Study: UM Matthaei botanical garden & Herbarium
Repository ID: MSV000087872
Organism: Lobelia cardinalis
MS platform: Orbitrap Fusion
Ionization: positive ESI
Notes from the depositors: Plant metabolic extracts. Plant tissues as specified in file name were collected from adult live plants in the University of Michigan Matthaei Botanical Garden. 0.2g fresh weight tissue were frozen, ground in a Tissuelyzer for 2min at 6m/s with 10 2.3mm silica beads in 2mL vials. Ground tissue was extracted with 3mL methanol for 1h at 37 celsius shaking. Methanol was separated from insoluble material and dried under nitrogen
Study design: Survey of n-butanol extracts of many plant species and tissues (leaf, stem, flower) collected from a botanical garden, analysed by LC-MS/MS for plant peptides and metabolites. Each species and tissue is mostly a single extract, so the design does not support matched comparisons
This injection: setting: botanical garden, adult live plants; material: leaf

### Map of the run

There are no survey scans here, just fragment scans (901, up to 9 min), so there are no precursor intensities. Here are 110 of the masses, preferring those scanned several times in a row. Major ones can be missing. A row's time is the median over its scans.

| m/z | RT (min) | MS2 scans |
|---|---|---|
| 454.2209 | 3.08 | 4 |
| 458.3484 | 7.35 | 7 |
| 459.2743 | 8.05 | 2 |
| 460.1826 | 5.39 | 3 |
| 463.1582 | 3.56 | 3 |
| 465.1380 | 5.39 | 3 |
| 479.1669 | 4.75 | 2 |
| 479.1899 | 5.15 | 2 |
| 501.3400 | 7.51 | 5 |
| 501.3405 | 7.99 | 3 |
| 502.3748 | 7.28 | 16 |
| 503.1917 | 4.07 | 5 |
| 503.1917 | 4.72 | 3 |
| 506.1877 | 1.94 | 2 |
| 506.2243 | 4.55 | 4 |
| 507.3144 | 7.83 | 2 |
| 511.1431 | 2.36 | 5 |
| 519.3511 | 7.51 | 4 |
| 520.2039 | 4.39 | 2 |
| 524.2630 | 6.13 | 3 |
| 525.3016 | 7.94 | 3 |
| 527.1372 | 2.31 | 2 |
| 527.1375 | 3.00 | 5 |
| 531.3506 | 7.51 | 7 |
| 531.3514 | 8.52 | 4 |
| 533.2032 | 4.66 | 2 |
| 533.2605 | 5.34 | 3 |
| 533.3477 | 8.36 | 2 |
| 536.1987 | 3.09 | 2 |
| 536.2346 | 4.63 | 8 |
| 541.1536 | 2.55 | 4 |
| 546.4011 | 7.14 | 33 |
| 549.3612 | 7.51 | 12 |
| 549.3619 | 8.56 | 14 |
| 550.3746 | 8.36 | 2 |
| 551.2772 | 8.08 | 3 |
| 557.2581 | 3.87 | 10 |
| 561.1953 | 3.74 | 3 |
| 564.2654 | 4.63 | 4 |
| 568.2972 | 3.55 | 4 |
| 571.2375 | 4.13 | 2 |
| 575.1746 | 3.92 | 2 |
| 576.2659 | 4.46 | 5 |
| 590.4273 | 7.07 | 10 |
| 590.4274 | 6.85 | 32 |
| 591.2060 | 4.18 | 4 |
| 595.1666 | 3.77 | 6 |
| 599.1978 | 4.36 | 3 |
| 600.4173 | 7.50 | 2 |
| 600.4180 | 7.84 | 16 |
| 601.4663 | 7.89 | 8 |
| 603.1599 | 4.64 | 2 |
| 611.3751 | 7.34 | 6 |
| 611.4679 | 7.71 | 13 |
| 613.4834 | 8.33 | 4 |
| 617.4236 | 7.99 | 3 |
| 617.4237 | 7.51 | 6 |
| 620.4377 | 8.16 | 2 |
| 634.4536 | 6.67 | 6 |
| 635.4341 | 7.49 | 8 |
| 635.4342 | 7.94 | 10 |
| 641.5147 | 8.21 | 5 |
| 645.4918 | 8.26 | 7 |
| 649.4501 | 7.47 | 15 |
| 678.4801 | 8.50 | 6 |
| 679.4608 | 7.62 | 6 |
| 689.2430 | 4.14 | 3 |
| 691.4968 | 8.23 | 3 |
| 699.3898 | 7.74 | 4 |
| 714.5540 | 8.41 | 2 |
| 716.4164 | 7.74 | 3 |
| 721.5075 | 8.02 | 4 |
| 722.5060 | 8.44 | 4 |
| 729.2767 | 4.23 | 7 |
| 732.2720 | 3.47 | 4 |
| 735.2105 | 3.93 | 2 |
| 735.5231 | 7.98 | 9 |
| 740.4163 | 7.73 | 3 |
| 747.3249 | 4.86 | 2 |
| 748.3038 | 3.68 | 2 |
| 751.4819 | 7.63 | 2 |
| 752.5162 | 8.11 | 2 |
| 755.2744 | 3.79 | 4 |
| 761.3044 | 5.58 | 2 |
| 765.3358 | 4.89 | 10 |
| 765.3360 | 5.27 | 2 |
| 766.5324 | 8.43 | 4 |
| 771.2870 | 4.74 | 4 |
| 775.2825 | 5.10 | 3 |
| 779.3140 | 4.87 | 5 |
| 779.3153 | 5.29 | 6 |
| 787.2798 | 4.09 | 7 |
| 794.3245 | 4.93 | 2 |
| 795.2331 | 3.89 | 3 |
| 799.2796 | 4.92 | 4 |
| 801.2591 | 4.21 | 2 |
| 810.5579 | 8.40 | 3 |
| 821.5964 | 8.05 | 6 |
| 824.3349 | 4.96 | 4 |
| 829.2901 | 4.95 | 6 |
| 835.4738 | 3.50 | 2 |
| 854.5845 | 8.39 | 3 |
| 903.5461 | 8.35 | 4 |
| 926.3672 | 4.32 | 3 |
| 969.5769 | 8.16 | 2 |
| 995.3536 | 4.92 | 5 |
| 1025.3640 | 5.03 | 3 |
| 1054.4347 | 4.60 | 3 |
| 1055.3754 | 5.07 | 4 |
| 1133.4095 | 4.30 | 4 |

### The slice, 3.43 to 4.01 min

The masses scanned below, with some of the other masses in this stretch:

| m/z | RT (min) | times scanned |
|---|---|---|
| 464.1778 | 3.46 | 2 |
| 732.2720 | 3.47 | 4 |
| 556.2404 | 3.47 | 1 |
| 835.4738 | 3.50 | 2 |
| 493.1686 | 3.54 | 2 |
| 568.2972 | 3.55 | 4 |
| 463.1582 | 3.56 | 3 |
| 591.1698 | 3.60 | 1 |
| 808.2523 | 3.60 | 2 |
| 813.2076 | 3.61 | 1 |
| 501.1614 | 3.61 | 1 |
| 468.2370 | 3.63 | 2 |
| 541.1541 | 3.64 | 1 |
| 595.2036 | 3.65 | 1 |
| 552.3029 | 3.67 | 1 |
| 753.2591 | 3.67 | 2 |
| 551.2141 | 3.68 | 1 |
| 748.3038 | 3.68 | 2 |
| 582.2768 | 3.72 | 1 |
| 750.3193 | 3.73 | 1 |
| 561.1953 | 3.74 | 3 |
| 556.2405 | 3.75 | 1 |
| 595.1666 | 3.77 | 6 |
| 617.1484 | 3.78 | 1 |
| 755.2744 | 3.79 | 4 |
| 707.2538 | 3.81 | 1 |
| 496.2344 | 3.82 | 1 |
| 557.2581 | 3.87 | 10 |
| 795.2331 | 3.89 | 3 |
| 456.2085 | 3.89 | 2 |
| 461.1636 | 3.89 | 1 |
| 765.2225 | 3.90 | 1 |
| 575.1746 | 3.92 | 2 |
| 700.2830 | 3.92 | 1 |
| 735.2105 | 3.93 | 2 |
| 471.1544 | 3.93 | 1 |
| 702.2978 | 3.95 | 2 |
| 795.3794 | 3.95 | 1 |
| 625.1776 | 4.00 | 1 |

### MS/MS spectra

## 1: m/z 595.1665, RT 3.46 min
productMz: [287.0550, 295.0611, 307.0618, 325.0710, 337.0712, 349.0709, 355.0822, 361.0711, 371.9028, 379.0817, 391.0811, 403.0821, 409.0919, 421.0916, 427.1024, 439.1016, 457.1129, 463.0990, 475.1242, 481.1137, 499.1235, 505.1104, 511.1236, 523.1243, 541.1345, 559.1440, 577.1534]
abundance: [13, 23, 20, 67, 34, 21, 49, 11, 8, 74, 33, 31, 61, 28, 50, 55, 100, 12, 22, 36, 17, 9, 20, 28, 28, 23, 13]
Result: Vicenin 2, C27H30O15, [M+H]+, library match (level 2). SMILES O=c1cc(-c2ccc(O)cc2)oc2c(C3OC(CO)C(O)C(O)C3O)c(O)c(C3OC(CO)C(O)C(O)C3O)c(O)c12 Ambiguous: 5,7-dihydroxy-3-(4-hydroxyphenyl)-6,8-bis[3,4,5-trihydroxy-6-(hydroxymethyl)oxan-2-yl]chromen-4-one (O=c1c(-c2ccc(O)cc2)coc2c(C3OC(CO)C(O)C(O)C3O)c(O)c(C3OC(CO)C(O)C(O)C3O)c(O)c12) fits too. (Phenylpropanoids and polyketides / Flavonoids).
Annotated peaks: 287.0550 C15H11O6+; 295.0611 C17H11O5+; 307.0618 C18H11O5+; 325.0710 C18H13O6+; 337.0712 C19H13O6+; 355.0822 C19H15O7+; 427.1024 C22H19O9+; 457.1129 C23H21O10+; 481.1137 C25H21O10+; 499.1235 C25H23O11+; 511.1236 C26H23O11+; 523.1243 C27H23O11+; 541.1345 C27H25O12+; 559.1440 C27H27O13+

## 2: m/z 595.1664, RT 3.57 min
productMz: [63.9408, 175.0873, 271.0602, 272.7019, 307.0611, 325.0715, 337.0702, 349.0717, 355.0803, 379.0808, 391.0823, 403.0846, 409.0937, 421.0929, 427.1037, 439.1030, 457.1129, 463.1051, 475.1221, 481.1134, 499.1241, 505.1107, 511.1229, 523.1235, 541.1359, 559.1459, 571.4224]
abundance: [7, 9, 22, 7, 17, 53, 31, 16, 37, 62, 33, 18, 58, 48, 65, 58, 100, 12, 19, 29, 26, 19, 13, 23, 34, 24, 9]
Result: Neutral formula C27H30O15 ([M+H]+); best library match Vicenin 2, SMILES O=c1cc(-c2ccc(O)cc2)oc2c(C3OC(CO)C(O)C(O)C3O)c(O)c(C3OC(CO)C(O)C(O)C3O)c(O)c12. Alternative with the same formula: 5,7-dihydroxy-3-(4-hydroxyphenyl)-6,8-bis[3,4,5-trihydroxy-6-(hydroxymethyl)oxan-2-yl]chromen-4-one (O=c1c(-c2ccc(O)cc2)coc2c(C3OC(CO)C(O)C(O)C3O)c(O)c(C3OC(CO)C(O)C(O)C3O)c(O)c12).
Annotated peaks: 307.0611 C18H11O5+; 325.0715 C18H13O6+; 337.0702 C19H13O6+; 355.0803 C19H15O7+; 427.1037 C22H19O9+; 457.1129 C23H21O10+; 463.1051 C25H19O9+; 481.1134 C25H21O10+; 499.1241 C25H23O11+; 505.1107 C27H21O10+; 511.1229 C26H23O11+; 523.1235 C27H23O11+; 541.1359 C27H25O12+; 559.1459 C27H27O13+

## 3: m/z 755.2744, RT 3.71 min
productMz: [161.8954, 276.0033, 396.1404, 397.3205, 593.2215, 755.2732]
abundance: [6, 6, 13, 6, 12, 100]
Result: Likely formula C33H48O18 ([M+Na]+, ion C33H48NaO18+). Another ion of the same compound would help confirm this.
Annotated peaks: 593.2215 C27H38NaO13+; 755.2732 precursor

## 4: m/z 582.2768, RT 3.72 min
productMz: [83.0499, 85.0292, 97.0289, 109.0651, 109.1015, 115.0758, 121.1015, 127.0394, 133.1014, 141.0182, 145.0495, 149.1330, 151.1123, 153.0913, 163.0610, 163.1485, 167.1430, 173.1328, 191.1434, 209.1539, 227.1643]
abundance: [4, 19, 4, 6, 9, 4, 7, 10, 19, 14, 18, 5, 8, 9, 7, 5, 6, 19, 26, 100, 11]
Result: Likely formula C25H40O14 ([M+NH4]+, ion C25H44NO14+).
Annotated peaks: 83.0499 C5H7O+; 85.0292 C4H5O2+; 97.0289 C5H5O2+; 109.0651 C7H9O+; 109.1015 C8H13+; 115.0758 C6H11O2+; 121.1015 C9H13+; 127.0394 C6H7O3+; 133.1014 C10H13+; 141.0182 C6H5O4+; 145.0495 C6H9O4+; 149.1330 C11H17+; 151.1123 C10H15O+; 153.0913 C9H13O2+; 163.0610 C6H11O5+; 163.1485 C12H19+; 167.1430 C11H19O+; 173.1328 C13H17+; 191.1434 C13H19O+; 209.1539 C13H21O2+; 227.1643 C13H23O3+

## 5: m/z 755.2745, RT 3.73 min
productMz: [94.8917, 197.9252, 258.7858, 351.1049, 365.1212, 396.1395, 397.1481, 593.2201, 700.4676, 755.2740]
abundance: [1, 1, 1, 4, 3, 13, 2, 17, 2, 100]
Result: Likely formula C33H48O18 ([M+Na]+, ion C33H48NaO18+). Another ion of the same compound would help confirm this.
Annotated peaks: 351.1049 C15H20NaO8+; 365.1212 C16H22NaO8+; 396.1395 C17H25NaO9+•; 593.2201 C27H38NaO13+; 755.2740 precursor

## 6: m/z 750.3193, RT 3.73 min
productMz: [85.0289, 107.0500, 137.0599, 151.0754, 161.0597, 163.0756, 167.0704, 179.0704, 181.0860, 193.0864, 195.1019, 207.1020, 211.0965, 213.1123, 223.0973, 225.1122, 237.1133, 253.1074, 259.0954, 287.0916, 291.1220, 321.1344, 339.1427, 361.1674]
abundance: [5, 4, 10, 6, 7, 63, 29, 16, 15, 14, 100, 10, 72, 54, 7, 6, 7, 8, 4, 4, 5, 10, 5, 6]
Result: Elutes with scan 3, and the two masses fit one molecule, C33H48O18, as [M+Na]+ there and [M+NH4]+ here. The ion is then C33H52NO18+.
Annotated peaks: 85.0289 C4H5O2+; 107.0500 C7H7O+; 137.0599 C8H9O2+; 151.0754 C9H11O2+; 161.0597 C10H9O2+; 163.0756 C10H11O2+; 167.0704 C9H11O3+; 179.0704 C10H11O3+; 181.0860 C10H13O3+; 193.0864 C11H13O3+; 195.1019 C11H15O3+; 207.1020 C12H15O3+; 211.0965 C11H15O4+; 213.1123 C11H17O4+; 223.0973 C12H15O4+; 225.1122 C12H17O4+; 237.1133 C13H17O4+; 253.1074 C13H17O5+; 259.0954 C15H15O4+; 287.0916 C16H15O5+; 291.1220 C16H19O5+; 321.1344 C17H21O6+; 339.1427 C17H23O7+

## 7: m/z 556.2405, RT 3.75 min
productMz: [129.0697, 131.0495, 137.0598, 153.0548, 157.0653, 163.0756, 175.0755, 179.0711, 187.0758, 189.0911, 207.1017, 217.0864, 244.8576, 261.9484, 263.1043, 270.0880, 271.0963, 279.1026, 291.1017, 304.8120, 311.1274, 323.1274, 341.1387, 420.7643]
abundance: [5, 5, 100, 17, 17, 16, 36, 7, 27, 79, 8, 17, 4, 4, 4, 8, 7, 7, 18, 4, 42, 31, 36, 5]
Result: [M+NH4]+ of C26H34O12; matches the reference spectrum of COc1cc(C(O)C2COC(c3ccc(OC4OC(CO)C(O)C(O)C4O)c(OC)c3)C2CO)ccc1O. No standard was run, so an isomer is possible. Class: Lignans, neolignans and related compounds > Lignan glycosides.
Annotated peaks: 137.0598 C8H9O2+; 153.0548 C8H9O3+; 157.0653 C11H9O+; 163.0756 C10H11O2+; 175.0755 C11H11O2+; 187.0758 C12H11O2+; 189.0911 C12H13O2+; 207.1017 C12H15O3+; 217.0864 C13H13O3+; 271.0963 C16H15O4+; 279.1026 C18H15O3+; 291.1017 C19H15O3+

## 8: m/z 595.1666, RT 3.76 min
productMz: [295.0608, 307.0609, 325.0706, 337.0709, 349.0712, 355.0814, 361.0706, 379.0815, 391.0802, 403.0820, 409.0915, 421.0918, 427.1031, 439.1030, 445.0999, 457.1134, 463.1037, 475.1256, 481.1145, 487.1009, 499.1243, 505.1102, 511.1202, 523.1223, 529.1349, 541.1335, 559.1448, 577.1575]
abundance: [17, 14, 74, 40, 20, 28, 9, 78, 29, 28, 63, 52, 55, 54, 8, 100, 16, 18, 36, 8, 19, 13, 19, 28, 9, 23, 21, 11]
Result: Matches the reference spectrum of Vicenin 2. Formula C27H30O15, ion [M+H]+, structure C1(c2c(O)c(C3OC(CO)C(O)C(O)C3O)c3oc(-c4ccc(O)cc4)cc(=O)c3c2O)OC(CO)C(O)C(O)C1O.
Annotated peaks: 295.0608 C17H11O5+; 307.0609 C18H11O5+; 325.0706 C18H13O6+; 337.0709 C19H13O6+; 355.0814 C19H15O7+; 427.1031 C22H19O9+; 445.0999 C18H21O13+; 457.1134 C23H21O10+; 463.1037 C25H19O9+; 481.1145 C25H21O10+; 499.1243 C25H23O11+; 523.1223 C27H23O11+; 541.1335 C27H25O12+; 559.1448 C27H27O13+

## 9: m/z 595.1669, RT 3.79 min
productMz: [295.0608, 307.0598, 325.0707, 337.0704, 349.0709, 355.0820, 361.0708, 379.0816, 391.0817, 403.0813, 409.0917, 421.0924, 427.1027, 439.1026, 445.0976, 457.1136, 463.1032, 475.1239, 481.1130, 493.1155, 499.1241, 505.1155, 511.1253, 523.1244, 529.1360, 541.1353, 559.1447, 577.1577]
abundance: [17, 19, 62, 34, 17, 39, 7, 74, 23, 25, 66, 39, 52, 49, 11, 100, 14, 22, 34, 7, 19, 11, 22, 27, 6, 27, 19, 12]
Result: Neutral formula C27H30O15 ([M+H]+); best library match Vicenin 2, SMILES O=c1cc(-c2ccc(O)cc2)oc2c(C3OC(CO)C(O)C(O)C3O)c(O)c(C3OC(CO)C(O)C(O)C3O)c(O)c12. Isomers are not excluded. (Phenylpropanoids and polyketides / Flavonoids).
Annotated peaks: 295.0608 C17H11O5+; 307.0598 C18H11O5+; 325.0707 C18H13O6+; 337.0704 C19H13O6+; 355.0820 C19H15O7+; 427.1027 C22H19O9+; 445.0976 C18H21O13+; 457.1136 C23H21O10+; 463.1032 C25H19O9+; 481.1130 C25H21O10+; 493.1155 C26H21O10+; 499.1241 C25H23O11+; 505.1155 C27H21O10+; 511.1253 C26H23O11+; 523.1244 C27H23O11+; 541.1353 C27H25O12+; 559.1447 C27H27O13+

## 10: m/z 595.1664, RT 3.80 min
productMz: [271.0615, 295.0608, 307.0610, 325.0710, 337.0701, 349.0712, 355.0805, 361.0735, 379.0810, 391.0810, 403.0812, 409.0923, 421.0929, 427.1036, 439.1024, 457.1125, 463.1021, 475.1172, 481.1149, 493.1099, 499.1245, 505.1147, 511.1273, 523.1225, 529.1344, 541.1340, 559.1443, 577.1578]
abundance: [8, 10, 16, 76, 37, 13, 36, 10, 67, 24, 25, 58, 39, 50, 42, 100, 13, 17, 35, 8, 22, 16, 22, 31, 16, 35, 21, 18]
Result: Vicenin 2, C27H30O15, [M+H]+, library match (level 2). SMILES O=c1cc(-c2ccc(O)cc2)oc2c(C3OC(CO)C(O)C(O)C3O)c(O)c(C3OC(CO)C(O)C(O)C3O)c(O)c12 Ambiguous: 5,7-dihydroxy-3-(4-hydroxyphenyl)-6,8-bis[3,4,5-trihydroxy-6-(hydroxymethyl)oxan-2-yl]chromen-4-one (O=c1c(-c2ccc(O)cc2)coc2c(C3OC(CO)C(O)C(O)C3O)c(O)c(C3OC(CO)C(O)C(O)C3O)c(O)c12) fits too. (Phenylpropanoids and polyketides / Flavonoids).
Annotated peaks: 295.0608 C17H11O5+; 307.0610 C18H11O5+; 325.0710 C18H13O6+; 337.0701 C19H13O6+; 355.0805 C19H15O7+; 427.1036 C22H19O9+; 457.1125 C23H21O10+; 463.1021 C25H19O9+; 481.1149 C25H21O10+; 499.1245 C25H23O11+; 505.1147 C27H21O10+; 523.1225 C27H23O11+; 541.1340 C27H25O12+; 559.1443 C27H27O13+

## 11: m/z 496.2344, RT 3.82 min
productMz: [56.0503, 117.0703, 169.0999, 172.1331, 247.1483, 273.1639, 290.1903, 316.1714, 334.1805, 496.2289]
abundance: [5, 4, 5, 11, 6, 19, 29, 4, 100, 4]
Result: Tentative composition C28H34NO7+.
Annotated peaks: 56.0503 C3H6N+; 117.0703 C9H9+; 172.1331 C9H18NO2+; 247.1483 C19H19+; 273.1639 C21H21+; 290.1903 C21H24N+; 316.1714 C22H22NO+; 334.1805 C22H24NO2+; 496.2289 precursor

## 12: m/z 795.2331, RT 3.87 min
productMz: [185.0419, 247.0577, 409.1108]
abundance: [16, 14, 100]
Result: Ion formula C34H44NaO20+; adduct and structure open.
Annotated peaks: 185.0419 C6H10NaO5+; 247.0577 C11H12NaO5+; 409.1108 C17H22NaO10+

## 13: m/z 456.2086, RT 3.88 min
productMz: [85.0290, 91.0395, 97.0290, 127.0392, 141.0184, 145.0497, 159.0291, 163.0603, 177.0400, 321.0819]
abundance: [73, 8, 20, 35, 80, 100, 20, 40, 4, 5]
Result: Likely formula C18H30O12 ([M+NH4]+, ion C18H34NO12+). Likely class: Fatty Acyls.
Annotated peaks: 85.0290 C4H5O2+; 91.0395 C3H7O3+; 97.0290 C5H5O2+; 127.0392 C6H7O3+; 141.0184 C6H5O4+; 145.0497 C6H9O4+; 159.0291 C6H7O5+; 163.0603 C6H11O5+; 177.0400 C6H9O6+

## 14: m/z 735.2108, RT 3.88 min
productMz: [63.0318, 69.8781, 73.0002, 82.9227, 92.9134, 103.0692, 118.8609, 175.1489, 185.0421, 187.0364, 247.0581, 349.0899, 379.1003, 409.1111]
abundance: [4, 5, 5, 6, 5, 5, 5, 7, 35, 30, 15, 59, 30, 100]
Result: Ion formula C32H40NaO18+; adduct and structure open.
Possible structures (probability): Gentiopicroside, C=CC1C2=CCOC(=O)C2=COC1OC1OC(CO)C(O)C(O)C1O as [2M+Na]+ (12%); COC(=O)C1=COC(OC2OC(CO)C(O)C(O)C2O)C2C(CO)=CC(OC(=O)C=Cc3ccc(OC4OC(CO)C(O)C(O)C4O)cc3)C12 as [M+Na]+ (in silico) (5%); other (83%)
Annotated peaks: 175.1489 C13H19+; 185.0421 C6H10NaO5+; 187.0364 C9H8NaO3+; 247.0581 C11H12NaO5+; 349.0899 C15H18NaO8+; 379.1003 C16H20NaO9+; 409.1111 C17H22NaO10+

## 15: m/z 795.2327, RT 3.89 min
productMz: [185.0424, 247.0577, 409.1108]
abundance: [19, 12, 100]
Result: Ion formula C34H44NaO20+; adduct and structure open.
Annotated peaks: 185.0424 C6H10NaO5+; 247.0577 C11H12NaO5+; 409.1108 C17H22NaO10+

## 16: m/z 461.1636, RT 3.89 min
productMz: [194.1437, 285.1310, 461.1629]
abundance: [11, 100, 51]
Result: Elutes with scan 13, and together they fit one molecule, C18H30O12, as [M+NH4]+ there and [M+Na]+ here. The ion is then C18H30NaO12+.
Annotated peaks: 285.1310 C12H22NaO6+; 461.1629 precursor

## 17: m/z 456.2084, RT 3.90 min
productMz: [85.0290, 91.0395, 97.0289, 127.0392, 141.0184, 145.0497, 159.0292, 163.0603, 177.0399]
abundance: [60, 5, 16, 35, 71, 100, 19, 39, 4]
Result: Likely formula C18H30O12 ([M+NH4]+, ion C18H34NO12+). Likely class: Fatty Acyls.
Annotated peaks: 85.0290 C4H5O2+; 91.0395 C3H7O3+; 97.0289 C5H5O2+; 127.0392 C6H7O3+; 141.0184 C6H5O4+; 145.0497 C6H9O4+; 159.0292 C6H7O5+; 163.0603 C6H11O5+; 177.0399 C6H9O6+

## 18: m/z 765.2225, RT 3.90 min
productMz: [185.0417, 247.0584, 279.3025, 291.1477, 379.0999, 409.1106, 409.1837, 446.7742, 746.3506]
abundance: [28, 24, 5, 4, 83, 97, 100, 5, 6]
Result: Tentative composition C33H42NaO19+.
Annotated peaks: 185.0417 C6H10NaO5+; 247.0584 C11H12NaO5+; 379.0999 C16H20NaO9+; 409.1106 C17H22NaO10+; 409.1837 C19H30NaO8+

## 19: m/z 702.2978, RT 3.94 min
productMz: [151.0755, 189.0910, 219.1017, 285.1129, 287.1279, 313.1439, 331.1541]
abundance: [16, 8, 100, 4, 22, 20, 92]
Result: Likely formula C32H44O16 ([M+NH4]+, ion C32H48NO16+).
Annotated peaks: 151.0755 C9H11O2+; 189.0910 C12H13O2+; 219.1017 C13H15O3+; 285.1129 C17H17O4+; 287.1279 C17H19O4+; 313.1439 C19H21O4+; 331.1541 C19H23O5+

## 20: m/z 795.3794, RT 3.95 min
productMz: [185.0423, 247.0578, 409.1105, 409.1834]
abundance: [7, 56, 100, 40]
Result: Tentative composition C38H60NaO16+. Another ion of the same compound would help confirm this.
Annotated peaks: 185.0423 C6H10NaO5+; 247.0578 C11H12NaO5+; 409.1105 C17H22NaO10+; 409.1834 C19H30NaO8+

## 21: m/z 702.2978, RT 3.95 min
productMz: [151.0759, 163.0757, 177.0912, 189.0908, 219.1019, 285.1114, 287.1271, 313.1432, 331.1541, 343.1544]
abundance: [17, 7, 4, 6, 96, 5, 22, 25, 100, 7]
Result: Likely formula C32H44O16 ([M+NH4]+, ion C32H48NO16+). Likely class: 2-arylbenzofuran flavonoids.
Annotated peaks: 151.0759 C9H11O2+; 163.0757 C10H11O2+; 177.0912 C11H13O2+; 189.0908 C12H13O2+; 219.1019 C13H15O3+; 285.1114 C17H17O4+; 287.1271 C17H19O4+; 313.1432 C19H21O4+; 331.1541 C19H23O5+; 343.1544 C20H23O5+

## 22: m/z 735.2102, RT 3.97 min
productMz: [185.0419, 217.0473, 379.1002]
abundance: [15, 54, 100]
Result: Ion formula C32H40NaO18+; adduct and structure open.
Annotated peaks: 185.0419 C6H10NaO5+; 217.0473 C10H10NaO4+; 379.1002 C16H20NaO9+

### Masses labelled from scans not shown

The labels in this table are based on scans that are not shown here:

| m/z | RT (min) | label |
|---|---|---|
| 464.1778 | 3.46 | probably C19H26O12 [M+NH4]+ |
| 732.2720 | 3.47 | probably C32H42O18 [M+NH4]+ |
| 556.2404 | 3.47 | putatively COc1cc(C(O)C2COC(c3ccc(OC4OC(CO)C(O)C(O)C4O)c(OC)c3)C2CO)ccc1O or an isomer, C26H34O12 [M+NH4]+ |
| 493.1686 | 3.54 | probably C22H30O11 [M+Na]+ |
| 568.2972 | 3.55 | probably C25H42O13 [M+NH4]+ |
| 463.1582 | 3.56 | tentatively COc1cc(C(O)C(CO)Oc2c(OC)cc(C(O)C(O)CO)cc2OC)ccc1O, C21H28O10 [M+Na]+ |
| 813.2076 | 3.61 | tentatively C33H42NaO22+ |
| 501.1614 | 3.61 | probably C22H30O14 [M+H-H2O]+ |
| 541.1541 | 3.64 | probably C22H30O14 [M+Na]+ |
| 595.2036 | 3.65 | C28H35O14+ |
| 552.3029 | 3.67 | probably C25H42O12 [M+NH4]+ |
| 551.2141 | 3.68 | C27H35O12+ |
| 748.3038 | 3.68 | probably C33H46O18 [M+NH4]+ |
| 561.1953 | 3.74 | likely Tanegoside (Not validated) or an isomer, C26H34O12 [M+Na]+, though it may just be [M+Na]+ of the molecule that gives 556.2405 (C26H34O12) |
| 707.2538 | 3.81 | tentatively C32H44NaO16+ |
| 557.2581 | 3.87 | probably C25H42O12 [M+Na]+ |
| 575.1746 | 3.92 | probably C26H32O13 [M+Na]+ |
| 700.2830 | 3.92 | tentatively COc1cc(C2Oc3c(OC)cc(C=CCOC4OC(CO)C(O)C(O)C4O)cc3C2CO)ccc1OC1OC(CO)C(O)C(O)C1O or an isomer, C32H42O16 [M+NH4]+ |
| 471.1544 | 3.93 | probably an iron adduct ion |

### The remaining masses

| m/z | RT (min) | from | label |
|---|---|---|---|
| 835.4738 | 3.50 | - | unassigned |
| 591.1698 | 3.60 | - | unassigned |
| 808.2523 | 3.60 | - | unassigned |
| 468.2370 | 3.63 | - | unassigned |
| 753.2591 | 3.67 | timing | probably [M+Na]+ of the molecule that gives 748.3038 (C33H46O18) |
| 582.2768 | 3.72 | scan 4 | probably C25H40O14 [M+NH4]+ |
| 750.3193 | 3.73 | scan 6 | probably C33H48O18 [M+NH4]+ |
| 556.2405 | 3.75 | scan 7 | putatively COc1cc(C(O)C2COC(c3ccc(OC4OC(CO)C(O)C(O)C4O)c(OC)c3)C2CO)ccc1O or an isomer, C26H34O12 [M+NH4]+ |
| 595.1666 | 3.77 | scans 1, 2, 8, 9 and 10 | putatively Vicenin 2 or an isomer, C27H30O15 [M+H]+ |
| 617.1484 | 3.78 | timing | probably [M+Na]+ of the molecule that gives 595.1666 (putatively Vicenin 2 or an isomer) |
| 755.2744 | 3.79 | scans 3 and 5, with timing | probably [M+Na]+ of the molecule that gives 750.3193 (C33H48O18) |
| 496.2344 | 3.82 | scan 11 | tentatively C28H34NO7+ |
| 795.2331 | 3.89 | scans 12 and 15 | C34H44NaO20+ |
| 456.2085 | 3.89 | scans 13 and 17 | probably C18H30O12 [M+NH4]+ |
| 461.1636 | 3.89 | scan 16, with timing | probably [M+Na]+ of the molecule that gives 456.2085 (C18H30O12) |
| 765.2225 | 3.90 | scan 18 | tentatively C33H42NaO19+ |
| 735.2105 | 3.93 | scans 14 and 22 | C32H40NaO18+ |
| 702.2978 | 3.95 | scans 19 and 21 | probably C32H44O16 [M+NH4]+ |
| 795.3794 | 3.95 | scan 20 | tentatively C38H60NaO16+ |
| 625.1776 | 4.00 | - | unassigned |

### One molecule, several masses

- At 3.68 min, 2 masses probably come from one molecule, C33H46O18: 748.3038 [M+NH4]+ and 753.2591 [M+Na]+.
- At 3.73 min, 2 masses probably come from one molecule, C33H48O18: 750.3193 [M+NH4]+ and 755.2744 [M+Na]+.
- At 3.77 min, 2 masses probably come from one molecule, putatively Vicenin 2 or an isomer (C27H30O15): 595.1666 [M+H]+ and 617.1484 [M+Na]+.
- At 3.89 min, 2 masses probably come from one molecule, C18H30O12: 456.2085 [M+NH4]+ and 461.1636 [M+Na]+.